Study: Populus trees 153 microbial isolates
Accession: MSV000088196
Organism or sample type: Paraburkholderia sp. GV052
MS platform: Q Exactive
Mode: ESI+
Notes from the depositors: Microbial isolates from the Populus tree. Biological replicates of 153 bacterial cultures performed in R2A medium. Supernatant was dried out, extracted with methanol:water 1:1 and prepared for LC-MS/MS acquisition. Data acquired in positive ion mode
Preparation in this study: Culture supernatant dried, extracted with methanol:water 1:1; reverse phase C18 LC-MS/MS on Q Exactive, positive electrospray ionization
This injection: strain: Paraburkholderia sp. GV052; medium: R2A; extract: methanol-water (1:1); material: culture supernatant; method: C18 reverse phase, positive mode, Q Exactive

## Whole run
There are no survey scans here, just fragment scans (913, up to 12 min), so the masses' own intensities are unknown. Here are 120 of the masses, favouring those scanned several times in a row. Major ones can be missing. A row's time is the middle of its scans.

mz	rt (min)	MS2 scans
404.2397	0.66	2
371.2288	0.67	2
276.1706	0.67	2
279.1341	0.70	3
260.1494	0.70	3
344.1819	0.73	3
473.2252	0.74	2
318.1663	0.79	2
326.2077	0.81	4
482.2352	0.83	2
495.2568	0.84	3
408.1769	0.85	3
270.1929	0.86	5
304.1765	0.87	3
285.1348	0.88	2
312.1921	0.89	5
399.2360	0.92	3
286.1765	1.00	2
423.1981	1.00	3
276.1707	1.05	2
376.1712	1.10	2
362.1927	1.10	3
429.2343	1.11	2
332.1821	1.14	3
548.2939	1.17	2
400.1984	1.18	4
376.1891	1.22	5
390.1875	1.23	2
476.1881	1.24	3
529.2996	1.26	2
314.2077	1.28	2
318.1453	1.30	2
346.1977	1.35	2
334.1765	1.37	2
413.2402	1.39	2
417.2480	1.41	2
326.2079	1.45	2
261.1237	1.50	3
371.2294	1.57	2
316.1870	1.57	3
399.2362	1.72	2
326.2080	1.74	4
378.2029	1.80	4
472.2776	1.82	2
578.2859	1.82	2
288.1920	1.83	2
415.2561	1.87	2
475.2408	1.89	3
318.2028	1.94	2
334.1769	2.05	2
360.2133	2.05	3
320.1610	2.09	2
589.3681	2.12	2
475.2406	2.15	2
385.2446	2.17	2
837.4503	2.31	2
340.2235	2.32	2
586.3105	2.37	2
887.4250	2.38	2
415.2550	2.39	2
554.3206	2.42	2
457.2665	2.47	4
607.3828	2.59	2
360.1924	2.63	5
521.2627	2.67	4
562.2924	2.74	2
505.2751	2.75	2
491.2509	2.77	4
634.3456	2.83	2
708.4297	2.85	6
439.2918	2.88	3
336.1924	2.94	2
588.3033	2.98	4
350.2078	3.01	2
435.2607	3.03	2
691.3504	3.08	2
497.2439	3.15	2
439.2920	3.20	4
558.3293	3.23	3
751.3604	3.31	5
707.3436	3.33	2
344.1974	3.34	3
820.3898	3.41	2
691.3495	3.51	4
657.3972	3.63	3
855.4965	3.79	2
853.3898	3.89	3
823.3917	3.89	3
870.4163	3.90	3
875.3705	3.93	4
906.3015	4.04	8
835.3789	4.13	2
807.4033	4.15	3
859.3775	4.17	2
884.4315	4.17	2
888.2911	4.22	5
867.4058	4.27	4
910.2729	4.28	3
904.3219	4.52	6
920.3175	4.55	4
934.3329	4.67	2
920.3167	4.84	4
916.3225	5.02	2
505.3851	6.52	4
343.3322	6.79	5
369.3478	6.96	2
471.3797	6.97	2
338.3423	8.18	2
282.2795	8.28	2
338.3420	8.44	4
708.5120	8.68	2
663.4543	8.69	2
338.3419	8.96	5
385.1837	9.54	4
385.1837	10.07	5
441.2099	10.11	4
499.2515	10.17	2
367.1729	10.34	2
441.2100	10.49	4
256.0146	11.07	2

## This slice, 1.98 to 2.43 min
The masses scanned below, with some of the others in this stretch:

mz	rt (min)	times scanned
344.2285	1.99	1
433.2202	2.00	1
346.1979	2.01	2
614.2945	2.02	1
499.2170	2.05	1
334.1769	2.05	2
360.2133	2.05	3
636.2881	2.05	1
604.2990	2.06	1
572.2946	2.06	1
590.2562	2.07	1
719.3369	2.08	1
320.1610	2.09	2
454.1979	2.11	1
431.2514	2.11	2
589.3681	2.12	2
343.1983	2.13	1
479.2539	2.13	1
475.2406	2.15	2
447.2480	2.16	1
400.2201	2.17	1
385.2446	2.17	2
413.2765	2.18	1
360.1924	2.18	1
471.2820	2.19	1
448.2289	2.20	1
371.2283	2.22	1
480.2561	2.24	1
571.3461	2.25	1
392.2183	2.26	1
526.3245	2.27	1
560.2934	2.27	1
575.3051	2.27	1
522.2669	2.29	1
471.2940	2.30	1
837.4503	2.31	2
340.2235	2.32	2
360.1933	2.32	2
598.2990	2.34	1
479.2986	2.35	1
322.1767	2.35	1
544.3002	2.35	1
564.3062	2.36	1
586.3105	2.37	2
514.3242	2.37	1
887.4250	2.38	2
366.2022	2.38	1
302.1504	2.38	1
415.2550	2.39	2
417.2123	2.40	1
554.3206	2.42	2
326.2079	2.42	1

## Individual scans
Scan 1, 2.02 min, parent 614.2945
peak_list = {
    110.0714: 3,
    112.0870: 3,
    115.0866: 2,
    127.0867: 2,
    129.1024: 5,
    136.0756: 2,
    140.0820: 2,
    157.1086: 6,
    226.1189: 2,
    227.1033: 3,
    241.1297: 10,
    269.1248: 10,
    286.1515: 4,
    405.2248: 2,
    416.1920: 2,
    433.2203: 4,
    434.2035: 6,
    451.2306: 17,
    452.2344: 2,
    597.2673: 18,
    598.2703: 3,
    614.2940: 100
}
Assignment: Likely formula C29H39N7O8 ([M+H]+, ion C29H40N7O8+). (p = 0.99). Likely class: Polypeptides.
Peak assignments:
110.0714 C5H8N3+
112.0870 C5H10N3+
115.0866 C5H11N2O+
127.0867 C6H11N2O+
136.0756 C8H10NO+
140.0820 C6H10N3O+
157.1086 C6H13N4O+
226.1189 C10H16N3O3+
241.1297 C10H17N4O3+
269.1248 C11H17N4O4+
286.1515 C11H20N5O4+
416.1920 C20H26N5O5+
433.2203 C20H29N6O5+
434.2035 C20H28N5O6+
451.2306 C20H31N6O6+
597.2673 C29H37N6O8+ (NH3 lost)
614.2940 C29H40N7O8+ precursor
Chance of each structure for C29H39N7O8 [M+H]+:
N=C(N)NCCCC(N)C(=O)NC(CCC(=O)O)C(=O)NC(Cc1ccccc1)C(=O)NC(Cc1ccc(O)cc1)C(=O)O (in silico) (0.16)
something else (0.84)

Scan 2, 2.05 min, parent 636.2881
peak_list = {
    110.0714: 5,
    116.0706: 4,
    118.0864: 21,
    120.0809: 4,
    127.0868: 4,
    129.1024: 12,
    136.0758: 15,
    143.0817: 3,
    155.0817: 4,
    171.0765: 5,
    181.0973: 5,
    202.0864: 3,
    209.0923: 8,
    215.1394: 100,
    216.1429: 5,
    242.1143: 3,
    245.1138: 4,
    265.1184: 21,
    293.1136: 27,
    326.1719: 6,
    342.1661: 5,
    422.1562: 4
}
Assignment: Likely formula C29H41N5O11 ([M+H]+, ion C29H42N5O11+). (p = 0.99). Likely class: Polypeptides.
Peak assignments:
110.0714 C5H8N3+
118.0864 C5H12NO2+
127.0868 C6H11N2O+
136.0758 C8H10NO+
171.0765 C7H11N2O3+
181.0973 C9H13N2O2+
209.0923 C10H13N2O3+
215.1394 C10H19N2O3+
265.1184 C13H17N2O4+
293.1136 C14H17N2O5+
326.1719 C15H24N3O5+
342.1661 C15H24N3O6+
422.1562 C19H24N3O8+
Chance of each structure for C29H41N5O11 [M+H]+:
CC(C)C(NC(=O)C1CCCN1C(=O)C(CCC(=O)O)NC(=O)C(CCC(=O)O)NC(=O)C(N)Cc1ccc(O)cc1)C(=O)O (in silico) (0.16)
something else (0.84)

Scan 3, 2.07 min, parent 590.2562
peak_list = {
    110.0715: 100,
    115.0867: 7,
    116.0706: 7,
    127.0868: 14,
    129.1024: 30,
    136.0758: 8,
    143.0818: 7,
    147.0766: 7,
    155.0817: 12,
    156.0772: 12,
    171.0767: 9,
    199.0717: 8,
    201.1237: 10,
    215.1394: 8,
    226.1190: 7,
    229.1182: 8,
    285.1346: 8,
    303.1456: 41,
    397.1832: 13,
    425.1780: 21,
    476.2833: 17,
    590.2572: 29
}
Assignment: Likely formula C26H35N7O9 ([M+H]+, ion C26H36N7O9+). (p = 0.94). Likely class: Polypeptides.
Peak assignments:
110.0715 C5H8N3+
115.0867 C5H11N2O+
116.0706 C5H10NO2+
127.0868 C6H11N2O+
136.0758 C8H10NO+
143.0818 C6H11N2O2+
147.0766 C5H11N2O3+
155.0817 C7H11N2O2+
156.0772 C6H10N3O2+
171.0767 C7H11N2O3+
199.0717 C8H11N2O4+
201.1237 C9H17N2O3+
215.1394 C10H19N2O3+
226.1190 C10H16N3O3+
229.1182 C10H17N2O4+
303.1456 C15H19N4O3+
397.1832 C16H25N6O6+
425.1780 C17H25N6O7+
590.2572 C26H36N7O9+ precursor
Chance of each structure for C26H35N7O9 [M+H]+:
CC(NC(=O)C(CO)NC(=O)C(N)CCC(=O)O)C(=O)NC(Cc1cnc[nH]1)C(=O)NC(Cc1ccccc1)C(=O)O (in silico) (0.21)
something else (0.79)

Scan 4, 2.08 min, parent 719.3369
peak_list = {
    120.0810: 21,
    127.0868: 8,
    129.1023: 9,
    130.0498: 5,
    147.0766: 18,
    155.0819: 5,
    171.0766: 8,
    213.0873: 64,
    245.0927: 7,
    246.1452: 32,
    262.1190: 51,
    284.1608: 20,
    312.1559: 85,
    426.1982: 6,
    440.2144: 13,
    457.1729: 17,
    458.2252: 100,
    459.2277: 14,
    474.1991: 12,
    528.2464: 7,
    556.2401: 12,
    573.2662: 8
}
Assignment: Likely formula C32H46N8O11 ([M+H]+, ion C32H47N8O11+). (p = 0.91). Likely class: Polypeptides.
Peak assignments:
127.0868 C6H11N2O+
130.0498 C5H8NO3+
147.0766 C5H11N2O3+
155.0819 C7H11N2O2+
171.0766 C7H11N2O3+
213.0873 C9H13N2O4+
245.0927 C13H13N2O3+
246.1452 C10H20N3O4+
262.1190 C13H16N3O3+
284.1608 C13H22N3O4+
457.1729 C22H25N4O7+
458.2252 C19H32N5O8+
556.2401 C27H34N5O8+
573.2662 C27H37N6O8+
Chance of each structure for C32H46N8O11 [M+H]+:
CC(C)C(NC(=O)C(CC(=O)O)NC(=O)C1CCCN1C(=O)C(CC(N)=O)NC(=O)C(N)Cc1ccccc1)C(=O)NC(CCC(N)=O)C(=O)O (in silico) (0.16)
something else (0.84)

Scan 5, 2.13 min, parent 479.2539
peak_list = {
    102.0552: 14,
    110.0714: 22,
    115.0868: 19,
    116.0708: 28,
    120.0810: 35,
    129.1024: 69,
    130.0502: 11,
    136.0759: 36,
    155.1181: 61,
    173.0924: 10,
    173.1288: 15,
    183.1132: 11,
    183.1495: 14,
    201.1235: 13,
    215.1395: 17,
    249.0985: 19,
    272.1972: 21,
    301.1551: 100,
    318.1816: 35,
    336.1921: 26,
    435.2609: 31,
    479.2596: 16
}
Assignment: Fragments with one fitting formula: 173.1288 C8H17N2O2+, 173.0924 C7H13N2O3+, 155.1181 C8H15N2O+, 136.0759 C8H10NO+, 130.0502 C5H8NO3+, 116.0708 C5H10NO2+, 115.0868 C5H11N2O+, 110.0714 C5H8N3+, 102.0552 C4H8NO2+. Often a marker: 136.0759 (tyrosine immonium), 110.0714 (histidine immonium); isomers are possible. Tentative formulas, best first: C20H39N4O7S+ 0.22. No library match.

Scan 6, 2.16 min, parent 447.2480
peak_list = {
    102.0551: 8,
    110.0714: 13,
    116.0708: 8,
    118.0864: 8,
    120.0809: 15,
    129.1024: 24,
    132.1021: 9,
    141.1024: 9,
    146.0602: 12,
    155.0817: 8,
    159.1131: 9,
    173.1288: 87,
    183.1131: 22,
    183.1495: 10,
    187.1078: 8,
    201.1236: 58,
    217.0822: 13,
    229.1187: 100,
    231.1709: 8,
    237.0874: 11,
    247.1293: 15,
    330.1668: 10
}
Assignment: Fragments with one fitting formula: 173.1288 C8H17N2O2+, 159.1131 C7H15N2O2+, 155.0817 C7H11N2O2+, 141.1024 C7H13N2O+, 132.1021 C6H14NO2+, 118.0864 C5H12NO2+, 116.0708 C5H10NO2+, 110.0714 C5H8N3+, 102.0551 C4H8NO2+. Tentative formulas, best first: C24H35N2O6+ 0.11. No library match.

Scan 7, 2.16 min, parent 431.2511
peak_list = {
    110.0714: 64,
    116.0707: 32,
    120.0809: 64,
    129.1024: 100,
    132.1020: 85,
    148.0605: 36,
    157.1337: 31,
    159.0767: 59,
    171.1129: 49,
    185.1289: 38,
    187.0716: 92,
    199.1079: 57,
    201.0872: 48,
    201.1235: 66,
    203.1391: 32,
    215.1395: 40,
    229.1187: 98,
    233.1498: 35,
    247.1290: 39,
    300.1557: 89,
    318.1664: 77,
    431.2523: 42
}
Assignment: Likely formula C19H34N4O7 ([M+H]+, ion C19H35N4O7+). (p = 0.87). Likely class: Polypeptides. This scan alone may not settle the call.
Peak assignments:
110.0714 C5H8N3+
116.0707 C5H10NO2+
132.1020 C6H14NO2+
148.0605 C5H10NO4+
157.1337 C8H17N2O+
159.0767 C6H11N2O3+
171.1129 C8H15N2O2+
185.1289 C9H17N2O2+
187.0716 C7H11N2O4+
199.1079 C9H15N2O3+
201.0872 C8H13N2O4+
201.1235 C9H17N2O3+
203.1391 C9H19N2O3+
215.1395 C10H19N2O3+
229.1187 C10H17N2O4+
233.1498 C10H21N2O4+
247.1290 C10H19N2O5+
300.1557 C13H22N3O5+
318.1664 C13H24N3O6+
431.2523 C19H35N4O7+ precursor

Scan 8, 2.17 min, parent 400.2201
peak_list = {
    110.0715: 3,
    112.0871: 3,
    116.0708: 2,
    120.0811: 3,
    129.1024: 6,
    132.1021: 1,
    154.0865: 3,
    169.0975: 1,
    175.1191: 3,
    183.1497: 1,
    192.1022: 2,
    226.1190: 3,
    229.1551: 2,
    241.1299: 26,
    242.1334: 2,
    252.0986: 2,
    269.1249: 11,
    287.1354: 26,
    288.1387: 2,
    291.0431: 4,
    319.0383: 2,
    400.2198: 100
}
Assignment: Tentative formulas, best first: C17H30N5O6+ 0.50. Top candidate: [M+H]+ of C17H29N5O6. If C17H30N5O6+: fragments: 287.1354 C11H19N4O5+, 269.1249 C11H17N4O4+, 252.0986 C11H14N3O4+, 241.1299 C10H17N4O3+, 229.1551 C11H21N2O3+, 226.1190 C10H16N3O3+, 192.1022 C11H14NO2+, 183.1497 C10H19N2O+, 175.1191 C6H15N4O2+, 169.0975 C8H13N2O2+, 154.0865 C8H12NO2+, 132.1021 C6H14NO2+, 116.0708 C5H10NO2+, 112.0871 C5H10N3+, 110.0715 C5H8N3+. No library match.

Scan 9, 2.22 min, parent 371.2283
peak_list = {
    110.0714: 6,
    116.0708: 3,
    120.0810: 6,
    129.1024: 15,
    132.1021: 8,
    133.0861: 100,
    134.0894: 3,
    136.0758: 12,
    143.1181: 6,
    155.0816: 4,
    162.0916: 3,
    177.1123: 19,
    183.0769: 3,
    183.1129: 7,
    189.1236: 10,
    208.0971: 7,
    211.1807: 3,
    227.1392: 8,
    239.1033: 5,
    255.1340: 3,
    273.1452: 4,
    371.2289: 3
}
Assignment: Tentative formulas, best first: C17H31N4O5+ 0.77. Top candidate: [M+H]+ of C17H30N4O5. If C17H31N4O5+: assigned product ions: 273.1452 C12H21N2O5+, 239.1033 C11H15N2O4+, 227.1392 C11H19N2O3+, 208.0971 C11H14NO3+, 189.1236 C8H17N2O3+, 183.1129 C9H15N2O2+, 143.1181 C7H15N2O+, 136.0758 C8H10NO+, 132.1021 C6H14NO2+, 110.0714 C5H8N3+. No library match.

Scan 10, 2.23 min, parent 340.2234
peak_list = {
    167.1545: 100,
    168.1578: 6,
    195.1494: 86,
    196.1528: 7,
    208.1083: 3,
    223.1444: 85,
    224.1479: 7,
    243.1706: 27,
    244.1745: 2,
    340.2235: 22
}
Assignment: Ion formula probably C17H30N3O4+. (p = 0.78).
Peak assignments:
167.1545 C10H19N2+
195.1494 C11H19N2O+
223.1444 C12H19N2O2+
243.1706 C12H23N2O3+ (C5H7NO lost)
340.2235 C17H30N3O4+ precursor

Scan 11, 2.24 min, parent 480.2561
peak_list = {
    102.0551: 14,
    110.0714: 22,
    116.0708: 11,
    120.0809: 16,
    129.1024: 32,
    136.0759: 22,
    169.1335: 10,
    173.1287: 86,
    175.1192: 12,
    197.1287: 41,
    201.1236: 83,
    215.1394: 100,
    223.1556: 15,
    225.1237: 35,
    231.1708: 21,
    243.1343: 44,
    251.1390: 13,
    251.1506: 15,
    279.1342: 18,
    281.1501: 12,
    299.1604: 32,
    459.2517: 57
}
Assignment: Likely formula C20H37N3O10 ([M+H]+, ion C20H38N3O10+). (p = 0.82).
Peak assignments:
102.0551 C4H8NO2+
110.0714 C5H8N3+
116.0708 C5H10NO2+
136.0759 C8H10NO+
169.1335 C9H17N2O+
173.1287 C8H17N2O2+
197.1287 C10H17N2O2+
201.1236 C9H17N2O3+
215.1394 C10H19N2O3+
225.1237 C11H17N2O3+
231.1708 C11H23N2O3+
243.1343 C11H19N2O4+
251.1390 C13H19N2O3+
299.1604 C14H23N2O5+

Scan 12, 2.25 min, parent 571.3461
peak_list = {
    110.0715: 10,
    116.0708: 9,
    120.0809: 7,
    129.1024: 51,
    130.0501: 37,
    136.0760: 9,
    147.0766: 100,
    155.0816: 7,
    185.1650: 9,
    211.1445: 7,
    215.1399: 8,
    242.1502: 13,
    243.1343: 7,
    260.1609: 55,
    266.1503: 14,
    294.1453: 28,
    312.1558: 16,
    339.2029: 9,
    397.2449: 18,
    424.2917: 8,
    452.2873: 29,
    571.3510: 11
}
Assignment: Likely formula C26H46N6O8 ([M+H]+, ion C26H47N6O8+). (p = 0.90). Likely class: Macrolactams. This scan alone may not settle the call.
Peak assignments:
110.0715 C5H8N3+
116.0708 C5H10NO2+
130.0501 C5H8NO3+
136.0760 C8H10NO+
147.0766 C5H11N2O3+
155.0816 C7H11N2O2+
185.1650 C10H21N2O+
211.1445 C11H19N2O2+
215.1399 C10H19N2O3+
242.1502 C11H20N3O3+
243.1343 C11H19N2O4+
260.1609 C11H22N3O4+
266.1503 C13H20N3O3+
294.1453 C14H20N3O4+
312.1558 C14H22N3O5+
397.2449 C19H33N4O5+
452.2873 C22H38N5O5+
571.3510 C26H47N6O8+ precursor

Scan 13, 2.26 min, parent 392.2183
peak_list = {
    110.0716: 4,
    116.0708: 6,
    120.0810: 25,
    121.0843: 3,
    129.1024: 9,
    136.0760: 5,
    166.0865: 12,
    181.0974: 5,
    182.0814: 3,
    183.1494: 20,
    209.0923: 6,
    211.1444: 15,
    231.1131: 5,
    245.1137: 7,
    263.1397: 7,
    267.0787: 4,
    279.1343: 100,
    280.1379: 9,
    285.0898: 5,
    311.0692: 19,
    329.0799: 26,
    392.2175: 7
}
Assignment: Tentatively Ile-Pro-Tyr, CCC(C)C(N)C(=O)N1CCCC1C(=O)NC(Cc1ccc(O)cc1)C(=O)O or a related isomer (C20H29N3O5, [M+H]+). (p = 0.51).
Peak assignments:
110.0716 C5H8N3+
116.0708 C5H10NO2+
136.0760 C8H10NO+
166.0865 C9H12NO2+
181.0974 C9H13N2O2+
183.1494 C10H19N2O+
209.0923 C10H13N2O3+
211.1444 C11H19N2O2+
231.1131 C13H15N2O2+
245.1137 C10H17N2O5+
263.1397 C14H19N2O3+
279.1343 C14H19N2O4+
392.2175 C20H30N3O5+ precursor

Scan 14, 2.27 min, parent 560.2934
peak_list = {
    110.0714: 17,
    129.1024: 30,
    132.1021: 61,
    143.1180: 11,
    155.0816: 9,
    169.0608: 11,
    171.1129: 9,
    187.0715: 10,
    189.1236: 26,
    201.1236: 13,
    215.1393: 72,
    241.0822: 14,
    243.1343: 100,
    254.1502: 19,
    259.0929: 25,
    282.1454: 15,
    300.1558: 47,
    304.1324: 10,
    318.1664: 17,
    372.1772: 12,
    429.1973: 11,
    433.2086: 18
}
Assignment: Likely formula C24H41N5O10 ([M+H]+, ion C24H42N5O10+). (p = 0.75).
Peak assignments:
110.0714 C5H8N3+
132.1021 C6H14NO2+
143.1180 C7H15N2O+
155.0816 C7H11N2O2+
169.0608 C7H9N2O3+
171.1129 C8H15N2O2+
187.0715 C7H11N2O4+
189.1236 C8H17N2O3+
201.1236 C9H17N2O3+
215.1393 C10H19N2O3+
241.0822 C10H13N2O5+
243.1343 C11H19N2O4+
254.1502 C12H20N3O3+
259.0929 C10H15N2O6+
282.1454 C13H20N3O4+
300.1558 C13H22N3O5+
318.1664 C13H24N3O6+
372.1772 C16H26N3O7+
429.1973 C18H29N4O8+

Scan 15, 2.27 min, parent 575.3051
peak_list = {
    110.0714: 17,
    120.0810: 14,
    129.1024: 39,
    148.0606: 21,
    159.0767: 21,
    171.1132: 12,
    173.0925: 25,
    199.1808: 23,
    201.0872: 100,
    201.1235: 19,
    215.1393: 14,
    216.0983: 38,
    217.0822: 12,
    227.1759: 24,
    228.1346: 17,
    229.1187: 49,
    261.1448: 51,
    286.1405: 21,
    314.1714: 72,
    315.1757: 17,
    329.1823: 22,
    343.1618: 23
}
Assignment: Fragments with one fitting formula: 173.0925 C7H13N2O3+, 171.1132 C8H15N2O2+, 159.0767 C6H11N2O3+, 148.0606 C5H10NO4+, 110.0714 C5H8N3+. Often a marker: 110.0714 (histidine immonium); isomers are possible. Tentative formulas, best first: C25H39N10O6+ 0.15. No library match.

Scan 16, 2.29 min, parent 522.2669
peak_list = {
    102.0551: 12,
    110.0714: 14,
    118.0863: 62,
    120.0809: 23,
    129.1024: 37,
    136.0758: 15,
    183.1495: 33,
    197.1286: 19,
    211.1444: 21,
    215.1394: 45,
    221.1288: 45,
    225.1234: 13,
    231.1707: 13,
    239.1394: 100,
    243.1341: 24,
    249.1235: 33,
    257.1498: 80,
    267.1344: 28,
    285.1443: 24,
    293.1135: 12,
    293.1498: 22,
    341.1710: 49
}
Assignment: Ion formula probably C22H40N3O11+. (p = 0.67).
Peak assignments:
102.0551 C4H8NO2+
110.0714 C5H8N3+
118.0863 C5H12NO2+
136.0758 C8H10NO+
183.1495 C10H19N2O+
197.1286 C10H17N2O2+
211.1444 C11H19N2O2+
215.1394 C10H19N2O3+
221.1288 C12H17N2O2+
225.1234 C11H17N2O3+
231.1707 C11H23N2O3+
239.1394 C12H19N2O3+
243.1341 C11H19N2O4+
249.1235 C13H17N2O3+
257.1498 C12H21N2O4+
267.1344 C13H19N2O4+
285.1443 C13H21N2O5+
341.1710 C16H25N2O6+

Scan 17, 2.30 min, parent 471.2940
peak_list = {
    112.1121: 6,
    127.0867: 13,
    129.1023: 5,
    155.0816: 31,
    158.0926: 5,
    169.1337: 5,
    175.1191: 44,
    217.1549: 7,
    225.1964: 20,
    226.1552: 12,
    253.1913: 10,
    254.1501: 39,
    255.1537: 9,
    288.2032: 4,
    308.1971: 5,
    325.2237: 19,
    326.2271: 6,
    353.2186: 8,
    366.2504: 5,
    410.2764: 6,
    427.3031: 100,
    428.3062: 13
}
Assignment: Fragments with one fitting formula: 169.1337 C9H17N2O+, 155.0816 C7H11N2O2+, 127.0867 C6H11N2O+, 112.1121 C7H14N+. No confident formula. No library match.

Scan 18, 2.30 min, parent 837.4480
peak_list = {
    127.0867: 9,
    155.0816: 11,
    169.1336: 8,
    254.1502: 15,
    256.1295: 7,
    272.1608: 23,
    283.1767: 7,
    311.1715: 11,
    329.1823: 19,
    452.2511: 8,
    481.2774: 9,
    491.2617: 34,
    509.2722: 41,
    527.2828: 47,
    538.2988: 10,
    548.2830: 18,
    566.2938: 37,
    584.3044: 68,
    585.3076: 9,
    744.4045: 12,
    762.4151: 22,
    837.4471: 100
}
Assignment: Mass differences fit C2H5NO2 to 762.4151. Fragments with one fitting formula: 169.1336 C9H17N2O+, 155.0816 C7H11N2O2+, 127.0867 C6H11N2O+. No confident formula. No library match.

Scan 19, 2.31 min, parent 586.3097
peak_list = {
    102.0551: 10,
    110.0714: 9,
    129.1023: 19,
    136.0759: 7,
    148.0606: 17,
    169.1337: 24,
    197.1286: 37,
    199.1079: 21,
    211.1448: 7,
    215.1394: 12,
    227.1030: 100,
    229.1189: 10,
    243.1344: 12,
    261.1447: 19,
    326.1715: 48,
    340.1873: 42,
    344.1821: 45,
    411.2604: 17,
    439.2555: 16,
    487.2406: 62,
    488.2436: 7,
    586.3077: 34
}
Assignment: Likely formula C26H43N5O10 ([M+H]+, ion C26H44N5O10+). (p = 0.97). Likely class: Polypeptides.
Peak assignments:
102.0551 C4H8NO2+
110.0714 C5H8N3+
136.0759 C8H10NO+
148.0606 C5H10NO4+
169.1337 C9H17N2O+
197.1286 C10H17N2O2+
199.1079 C9H15N2O3+
211.1448 C11H19N2O2+
215.1394 C10H19N2O3+
227.1030 C10H15N2O4+
229.1189 C10H17N2O4+
243.1344 C11H19N2O4+
261.1447 C11H21N2O5+
326.1715 C15H24N3O5+
340.1873 C16H26N3O5+
344.1821 C15H26N3O6+
487.2406 C21H35N4O9+ (C5H9NO lost)
586.3077 C26H44N5O10+ precursor

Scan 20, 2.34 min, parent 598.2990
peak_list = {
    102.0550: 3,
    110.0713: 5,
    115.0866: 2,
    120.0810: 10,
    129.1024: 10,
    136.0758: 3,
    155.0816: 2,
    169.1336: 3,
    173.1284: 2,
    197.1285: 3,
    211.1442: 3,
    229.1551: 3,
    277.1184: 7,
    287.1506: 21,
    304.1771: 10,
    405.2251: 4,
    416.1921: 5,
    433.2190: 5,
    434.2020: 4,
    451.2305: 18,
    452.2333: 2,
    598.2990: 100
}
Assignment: Likely formula C29H39N7O7 ([M+H]+, ion C29H40N7O7+). (p = 0.98). Likely class: Polypeptides.
Peak assignments:
102.0550 C4H8NO2+
110.0713 C5H8N3+
115.0866 C5H11N2O+
136.0758 C8H10NO+
155.0816 C7H11N2O2+
169.1336 C9H17N2O+
173.1284 C8H17N2O2+
197.1285 C10H17N2O2+
211.1442 C11H19N2O2+
229.1551 C11H21N2O3+
277.1184 C14H17N2O4+
287.1506 C15H19N4O2+
304.1771 C15H22N5O2+
405.2251 C19H29N6O4+
416.1921 C20H26N5O5+
433.2190 C20H29N6O5+
451.2305 C20H31N6O6+
598.2990 C29H40N7O7+ precursor
Chance of each structure for C29H39N7O7 [M+H]+:
N=C(N)NCCCC(NC(=O)C(N)Cc1ccccc1)C(=O)NC(CCC(=O)O)C(=O)NC(Cc1ccccc1)C(=O)O (in silico) (0.17)
something else (0.83)

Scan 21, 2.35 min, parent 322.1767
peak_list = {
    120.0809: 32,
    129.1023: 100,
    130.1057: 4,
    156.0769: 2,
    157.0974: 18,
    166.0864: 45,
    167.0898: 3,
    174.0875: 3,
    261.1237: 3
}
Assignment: Likely formula C16H23N3O4 ([M+H]+, ion C16H24N3O4+). (p = 0.99).
Peak assignments:
157.0974 C7H13N2O2+
166.0864 C9H12NO2+

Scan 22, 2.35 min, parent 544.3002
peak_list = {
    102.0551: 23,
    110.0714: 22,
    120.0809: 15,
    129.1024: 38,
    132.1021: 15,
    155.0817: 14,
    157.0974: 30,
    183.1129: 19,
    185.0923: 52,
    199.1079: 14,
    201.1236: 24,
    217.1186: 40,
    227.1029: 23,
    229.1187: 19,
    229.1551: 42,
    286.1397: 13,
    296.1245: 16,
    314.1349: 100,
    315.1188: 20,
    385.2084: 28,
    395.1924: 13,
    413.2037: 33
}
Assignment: Likely formula C24H41N5O9 ([M+H]+, ion C24H42N5O9+). (p = 0.96).
Peak assignments:
102.0551 C4H8NO2+
110.0714 C5H8N3+
132.1021 C6H14NO2+
155.0817 C7H11N2O2+
157.0974 C7H13N2O2+
183.1129 C9H15N2O2+
185.0923 C8H13N2O3+
199.1079 C9H15N2O3+
201.1236 C9H17N2O3+
217.1186 C9H17N2O4+
227.1029 C10H15N2O4+
229.1187 C10H17N2O4+
229.1551 C11H21N2O3+
286.1397 C12H20N3O5+
296.1245 C13H18N3O5+
314.1349 C13H20N3O6+
315.1188 C13H19N2O7+
385.2084 C17H29N4O6+
395.1924 C18H27N4O6+
413.2037 C18H29N4O7+
Chance of each structure for C24H41N5O9 [M+H]+:
CC(C)CC(NC(=O)C(NC(=O)C(CCC(=O)O)NC(=O)C1CCCN1C(=O)C(N)CO)C(C)C)C(=O)O (in silico) (0.10)
CCC(C)C(NC(=O)C(NC(=O)C(CCC(=O)O)NC(=O)C1CCCN1C(=O)C(N)CO)C(C)C)C(=O)O (in silico) (0.05)
something else (0.85)

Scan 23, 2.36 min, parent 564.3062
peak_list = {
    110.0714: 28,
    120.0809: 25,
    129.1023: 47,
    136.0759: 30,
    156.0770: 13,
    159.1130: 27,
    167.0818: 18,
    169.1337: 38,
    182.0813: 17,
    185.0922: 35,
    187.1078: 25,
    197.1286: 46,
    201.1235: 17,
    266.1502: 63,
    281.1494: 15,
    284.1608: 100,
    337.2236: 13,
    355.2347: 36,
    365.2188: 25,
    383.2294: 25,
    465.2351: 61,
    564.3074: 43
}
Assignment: Fragments with one fitting formula: 169.1337 C9H17N2O+, 167.0818 C8H11N2O2+, 159.1130 C7H15N2O2+, 156.0770 C6H10N3O2+, 136.0759 C8H10NO+, 110.0714 C5H8N3+. Often a marker: 136.0759 (tyrosine immonium), 110.0714 (histidine immonium); isomers are possible. No confident formula. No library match.

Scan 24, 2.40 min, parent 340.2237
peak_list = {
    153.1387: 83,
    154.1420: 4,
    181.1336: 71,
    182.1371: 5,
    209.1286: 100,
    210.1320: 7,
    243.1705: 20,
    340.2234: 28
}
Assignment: Likely formula C17H29N3O4 ([M+H]+, ion C17H30N3O4+). (p = 0.98).
Peak assignments:
153.1387 C9H17N2+
181.1336 C10H17N2O+
209.1286 C11H17N2O2+
243.1705 C12H23N2O3+ (C5H7NO lost)
340.2234 C17H30N3O4+ precursor

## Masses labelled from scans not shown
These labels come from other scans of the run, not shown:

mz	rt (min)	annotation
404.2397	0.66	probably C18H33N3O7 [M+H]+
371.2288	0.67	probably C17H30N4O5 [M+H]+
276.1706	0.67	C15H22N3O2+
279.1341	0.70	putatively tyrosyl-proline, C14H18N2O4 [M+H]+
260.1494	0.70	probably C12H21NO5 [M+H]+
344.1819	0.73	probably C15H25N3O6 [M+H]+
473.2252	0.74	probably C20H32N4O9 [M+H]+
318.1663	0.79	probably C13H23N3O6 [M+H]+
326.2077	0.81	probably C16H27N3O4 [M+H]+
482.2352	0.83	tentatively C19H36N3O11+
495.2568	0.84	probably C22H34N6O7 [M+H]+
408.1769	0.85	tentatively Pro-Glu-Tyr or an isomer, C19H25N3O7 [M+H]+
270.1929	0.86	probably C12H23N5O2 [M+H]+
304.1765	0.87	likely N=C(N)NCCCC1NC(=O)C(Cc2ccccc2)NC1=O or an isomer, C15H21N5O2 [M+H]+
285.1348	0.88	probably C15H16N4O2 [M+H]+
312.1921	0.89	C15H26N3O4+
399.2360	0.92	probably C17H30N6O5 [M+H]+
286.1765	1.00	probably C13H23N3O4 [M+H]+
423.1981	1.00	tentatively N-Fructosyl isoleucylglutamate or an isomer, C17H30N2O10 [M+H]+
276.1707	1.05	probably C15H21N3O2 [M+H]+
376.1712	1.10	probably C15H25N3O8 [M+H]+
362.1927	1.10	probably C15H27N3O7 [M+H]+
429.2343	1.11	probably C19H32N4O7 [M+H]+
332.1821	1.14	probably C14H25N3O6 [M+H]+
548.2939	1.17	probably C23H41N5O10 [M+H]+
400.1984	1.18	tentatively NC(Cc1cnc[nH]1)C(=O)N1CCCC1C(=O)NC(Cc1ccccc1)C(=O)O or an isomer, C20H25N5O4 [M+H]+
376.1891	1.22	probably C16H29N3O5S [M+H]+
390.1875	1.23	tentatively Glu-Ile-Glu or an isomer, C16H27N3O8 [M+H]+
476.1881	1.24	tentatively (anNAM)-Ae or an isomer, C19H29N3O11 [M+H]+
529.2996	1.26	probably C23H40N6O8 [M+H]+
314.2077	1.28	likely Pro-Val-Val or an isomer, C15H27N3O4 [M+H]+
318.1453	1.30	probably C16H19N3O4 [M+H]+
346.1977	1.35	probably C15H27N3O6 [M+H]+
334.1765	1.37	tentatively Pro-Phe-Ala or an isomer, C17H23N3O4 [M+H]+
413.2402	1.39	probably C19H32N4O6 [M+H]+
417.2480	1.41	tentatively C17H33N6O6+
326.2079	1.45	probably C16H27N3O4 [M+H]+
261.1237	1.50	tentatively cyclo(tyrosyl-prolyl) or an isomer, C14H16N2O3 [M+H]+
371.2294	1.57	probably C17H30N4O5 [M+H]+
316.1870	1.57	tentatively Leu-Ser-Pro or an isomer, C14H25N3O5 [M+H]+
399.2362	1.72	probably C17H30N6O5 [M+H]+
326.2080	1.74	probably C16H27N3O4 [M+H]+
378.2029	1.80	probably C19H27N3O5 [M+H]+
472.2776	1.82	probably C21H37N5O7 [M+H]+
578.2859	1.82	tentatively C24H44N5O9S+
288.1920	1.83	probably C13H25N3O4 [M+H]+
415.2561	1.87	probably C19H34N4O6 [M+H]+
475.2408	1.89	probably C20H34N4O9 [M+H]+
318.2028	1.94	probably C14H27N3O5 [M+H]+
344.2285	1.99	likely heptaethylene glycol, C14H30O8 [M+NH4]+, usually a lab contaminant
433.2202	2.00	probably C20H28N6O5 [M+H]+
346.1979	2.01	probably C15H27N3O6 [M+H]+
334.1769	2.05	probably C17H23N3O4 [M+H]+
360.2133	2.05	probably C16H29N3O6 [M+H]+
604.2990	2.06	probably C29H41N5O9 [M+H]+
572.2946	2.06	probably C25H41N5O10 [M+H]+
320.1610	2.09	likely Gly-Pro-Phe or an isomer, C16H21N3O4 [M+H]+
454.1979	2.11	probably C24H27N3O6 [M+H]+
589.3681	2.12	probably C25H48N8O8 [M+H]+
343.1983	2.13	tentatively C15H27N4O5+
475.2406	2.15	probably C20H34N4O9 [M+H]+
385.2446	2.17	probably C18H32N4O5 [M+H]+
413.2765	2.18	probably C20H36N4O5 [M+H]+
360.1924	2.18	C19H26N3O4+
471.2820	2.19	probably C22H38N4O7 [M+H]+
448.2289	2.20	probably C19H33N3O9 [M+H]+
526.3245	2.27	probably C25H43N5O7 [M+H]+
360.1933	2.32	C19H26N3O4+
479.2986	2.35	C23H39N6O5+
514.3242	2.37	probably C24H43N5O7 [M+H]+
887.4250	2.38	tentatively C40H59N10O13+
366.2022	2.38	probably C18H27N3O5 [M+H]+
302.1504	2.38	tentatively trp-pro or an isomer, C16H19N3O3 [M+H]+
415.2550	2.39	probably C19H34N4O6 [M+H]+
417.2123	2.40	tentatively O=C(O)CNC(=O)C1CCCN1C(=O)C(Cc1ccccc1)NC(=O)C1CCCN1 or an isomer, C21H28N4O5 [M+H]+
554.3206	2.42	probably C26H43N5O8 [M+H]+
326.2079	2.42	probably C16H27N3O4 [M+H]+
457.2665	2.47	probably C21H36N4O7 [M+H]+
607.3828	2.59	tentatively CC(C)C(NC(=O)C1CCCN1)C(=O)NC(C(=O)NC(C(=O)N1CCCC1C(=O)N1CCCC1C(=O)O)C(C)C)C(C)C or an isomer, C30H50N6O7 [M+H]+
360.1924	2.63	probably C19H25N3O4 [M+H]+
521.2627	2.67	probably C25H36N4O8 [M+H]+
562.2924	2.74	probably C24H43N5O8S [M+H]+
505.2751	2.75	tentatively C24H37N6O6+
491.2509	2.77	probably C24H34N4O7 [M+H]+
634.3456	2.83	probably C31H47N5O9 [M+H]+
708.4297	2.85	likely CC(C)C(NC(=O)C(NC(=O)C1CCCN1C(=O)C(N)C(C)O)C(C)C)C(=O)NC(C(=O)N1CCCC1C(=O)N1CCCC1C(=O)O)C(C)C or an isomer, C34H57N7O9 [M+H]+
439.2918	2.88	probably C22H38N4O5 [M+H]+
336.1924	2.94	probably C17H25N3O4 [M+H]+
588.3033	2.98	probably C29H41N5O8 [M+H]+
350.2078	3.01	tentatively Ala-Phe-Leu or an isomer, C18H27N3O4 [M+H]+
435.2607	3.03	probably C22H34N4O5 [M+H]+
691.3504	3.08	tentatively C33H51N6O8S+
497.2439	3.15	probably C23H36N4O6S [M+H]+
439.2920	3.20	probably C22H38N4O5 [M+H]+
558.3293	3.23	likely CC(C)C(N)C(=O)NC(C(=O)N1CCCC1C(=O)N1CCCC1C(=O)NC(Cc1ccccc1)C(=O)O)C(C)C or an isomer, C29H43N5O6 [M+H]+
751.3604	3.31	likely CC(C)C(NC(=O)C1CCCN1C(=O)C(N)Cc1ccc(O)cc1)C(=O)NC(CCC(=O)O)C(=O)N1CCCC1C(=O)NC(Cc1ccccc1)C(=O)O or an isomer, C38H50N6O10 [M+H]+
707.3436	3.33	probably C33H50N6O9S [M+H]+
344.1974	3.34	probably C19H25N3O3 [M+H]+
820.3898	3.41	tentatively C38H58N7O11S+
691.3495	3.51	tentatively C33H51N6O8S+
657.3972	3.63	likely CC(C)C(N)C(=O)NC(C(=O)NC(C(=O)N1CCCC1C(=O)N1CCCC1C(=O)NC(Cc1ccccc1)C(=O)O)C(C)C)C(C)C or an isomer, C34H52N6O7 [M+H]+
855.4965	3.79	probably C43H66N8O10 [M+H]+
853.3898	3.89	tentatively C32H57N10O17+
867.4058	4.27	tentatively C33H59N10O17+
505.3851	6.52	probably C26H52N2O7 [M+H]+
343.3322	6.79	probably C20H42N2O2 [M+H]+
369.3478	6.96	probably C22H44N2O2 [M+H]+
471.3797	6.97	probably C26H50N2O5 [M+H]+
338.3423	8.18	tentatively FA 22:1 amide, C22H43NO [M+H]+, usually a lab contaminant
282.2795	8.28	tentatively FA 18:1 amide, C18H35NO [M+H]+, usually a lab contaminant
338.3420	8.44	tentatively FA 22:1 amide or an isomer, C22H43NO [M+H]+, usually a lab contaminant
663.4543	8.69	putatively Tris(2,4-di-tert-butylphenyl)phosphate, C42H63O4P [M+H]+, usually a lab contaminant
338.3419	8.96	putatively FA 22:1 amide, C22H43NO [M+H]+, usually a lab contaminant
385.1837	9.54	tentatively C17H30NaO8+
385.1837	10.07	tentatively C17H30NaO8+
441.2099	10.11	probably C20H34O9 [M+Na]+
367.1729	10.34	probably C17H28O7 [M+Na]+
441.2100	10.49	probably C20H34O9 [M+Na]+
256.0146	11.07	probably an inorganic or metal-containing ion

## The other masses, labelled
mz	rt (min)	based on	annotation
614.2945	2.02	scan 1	probably C29H39N7O8 [M+H]+
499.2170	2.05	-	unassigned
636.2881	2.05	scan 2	probably C29H41N5O11 [M+H]+
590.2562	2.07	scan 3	probably C26H35N7O9 [M+H]+
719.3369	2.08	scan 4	probably C32H46N8O11 [M+H]+
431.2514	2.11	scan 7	probably C19H34N4O7 [M+H]+
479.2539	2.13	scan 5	unassigned
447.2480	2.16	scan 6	unassigned
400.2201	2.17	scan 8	unassigned
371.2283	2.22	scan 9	unassigned
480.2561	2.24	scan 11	probably C20H37N3O10 [M+H]+
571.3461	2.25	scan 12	probably C26H46N6O8 [M+H]+
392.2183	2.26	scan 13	tentatively Ile-Pro-Tyr or an isomer, C20H29N3O5 [M+H]+
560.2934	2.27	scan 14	probably C24H41N5O10 [M+H]+
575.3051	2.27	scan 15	unassigned
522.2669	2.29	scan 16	tentatively C22H40N3O11+
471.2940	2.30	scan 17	unassigned
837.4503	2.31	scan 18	unassigned
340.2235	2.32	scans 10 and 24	probably C17H29N3O4 [M+H]+
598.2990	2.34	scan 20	probably C29H39N7O7 [M+H]+
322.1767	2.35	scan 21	probably C16H23N3O4 [M+H]+
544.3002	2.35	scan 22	probably C24H41N5O9 [M+H]+
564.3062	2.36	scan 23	unassigned
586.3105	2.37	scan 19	probably C26H43N5O10 [M+H]+
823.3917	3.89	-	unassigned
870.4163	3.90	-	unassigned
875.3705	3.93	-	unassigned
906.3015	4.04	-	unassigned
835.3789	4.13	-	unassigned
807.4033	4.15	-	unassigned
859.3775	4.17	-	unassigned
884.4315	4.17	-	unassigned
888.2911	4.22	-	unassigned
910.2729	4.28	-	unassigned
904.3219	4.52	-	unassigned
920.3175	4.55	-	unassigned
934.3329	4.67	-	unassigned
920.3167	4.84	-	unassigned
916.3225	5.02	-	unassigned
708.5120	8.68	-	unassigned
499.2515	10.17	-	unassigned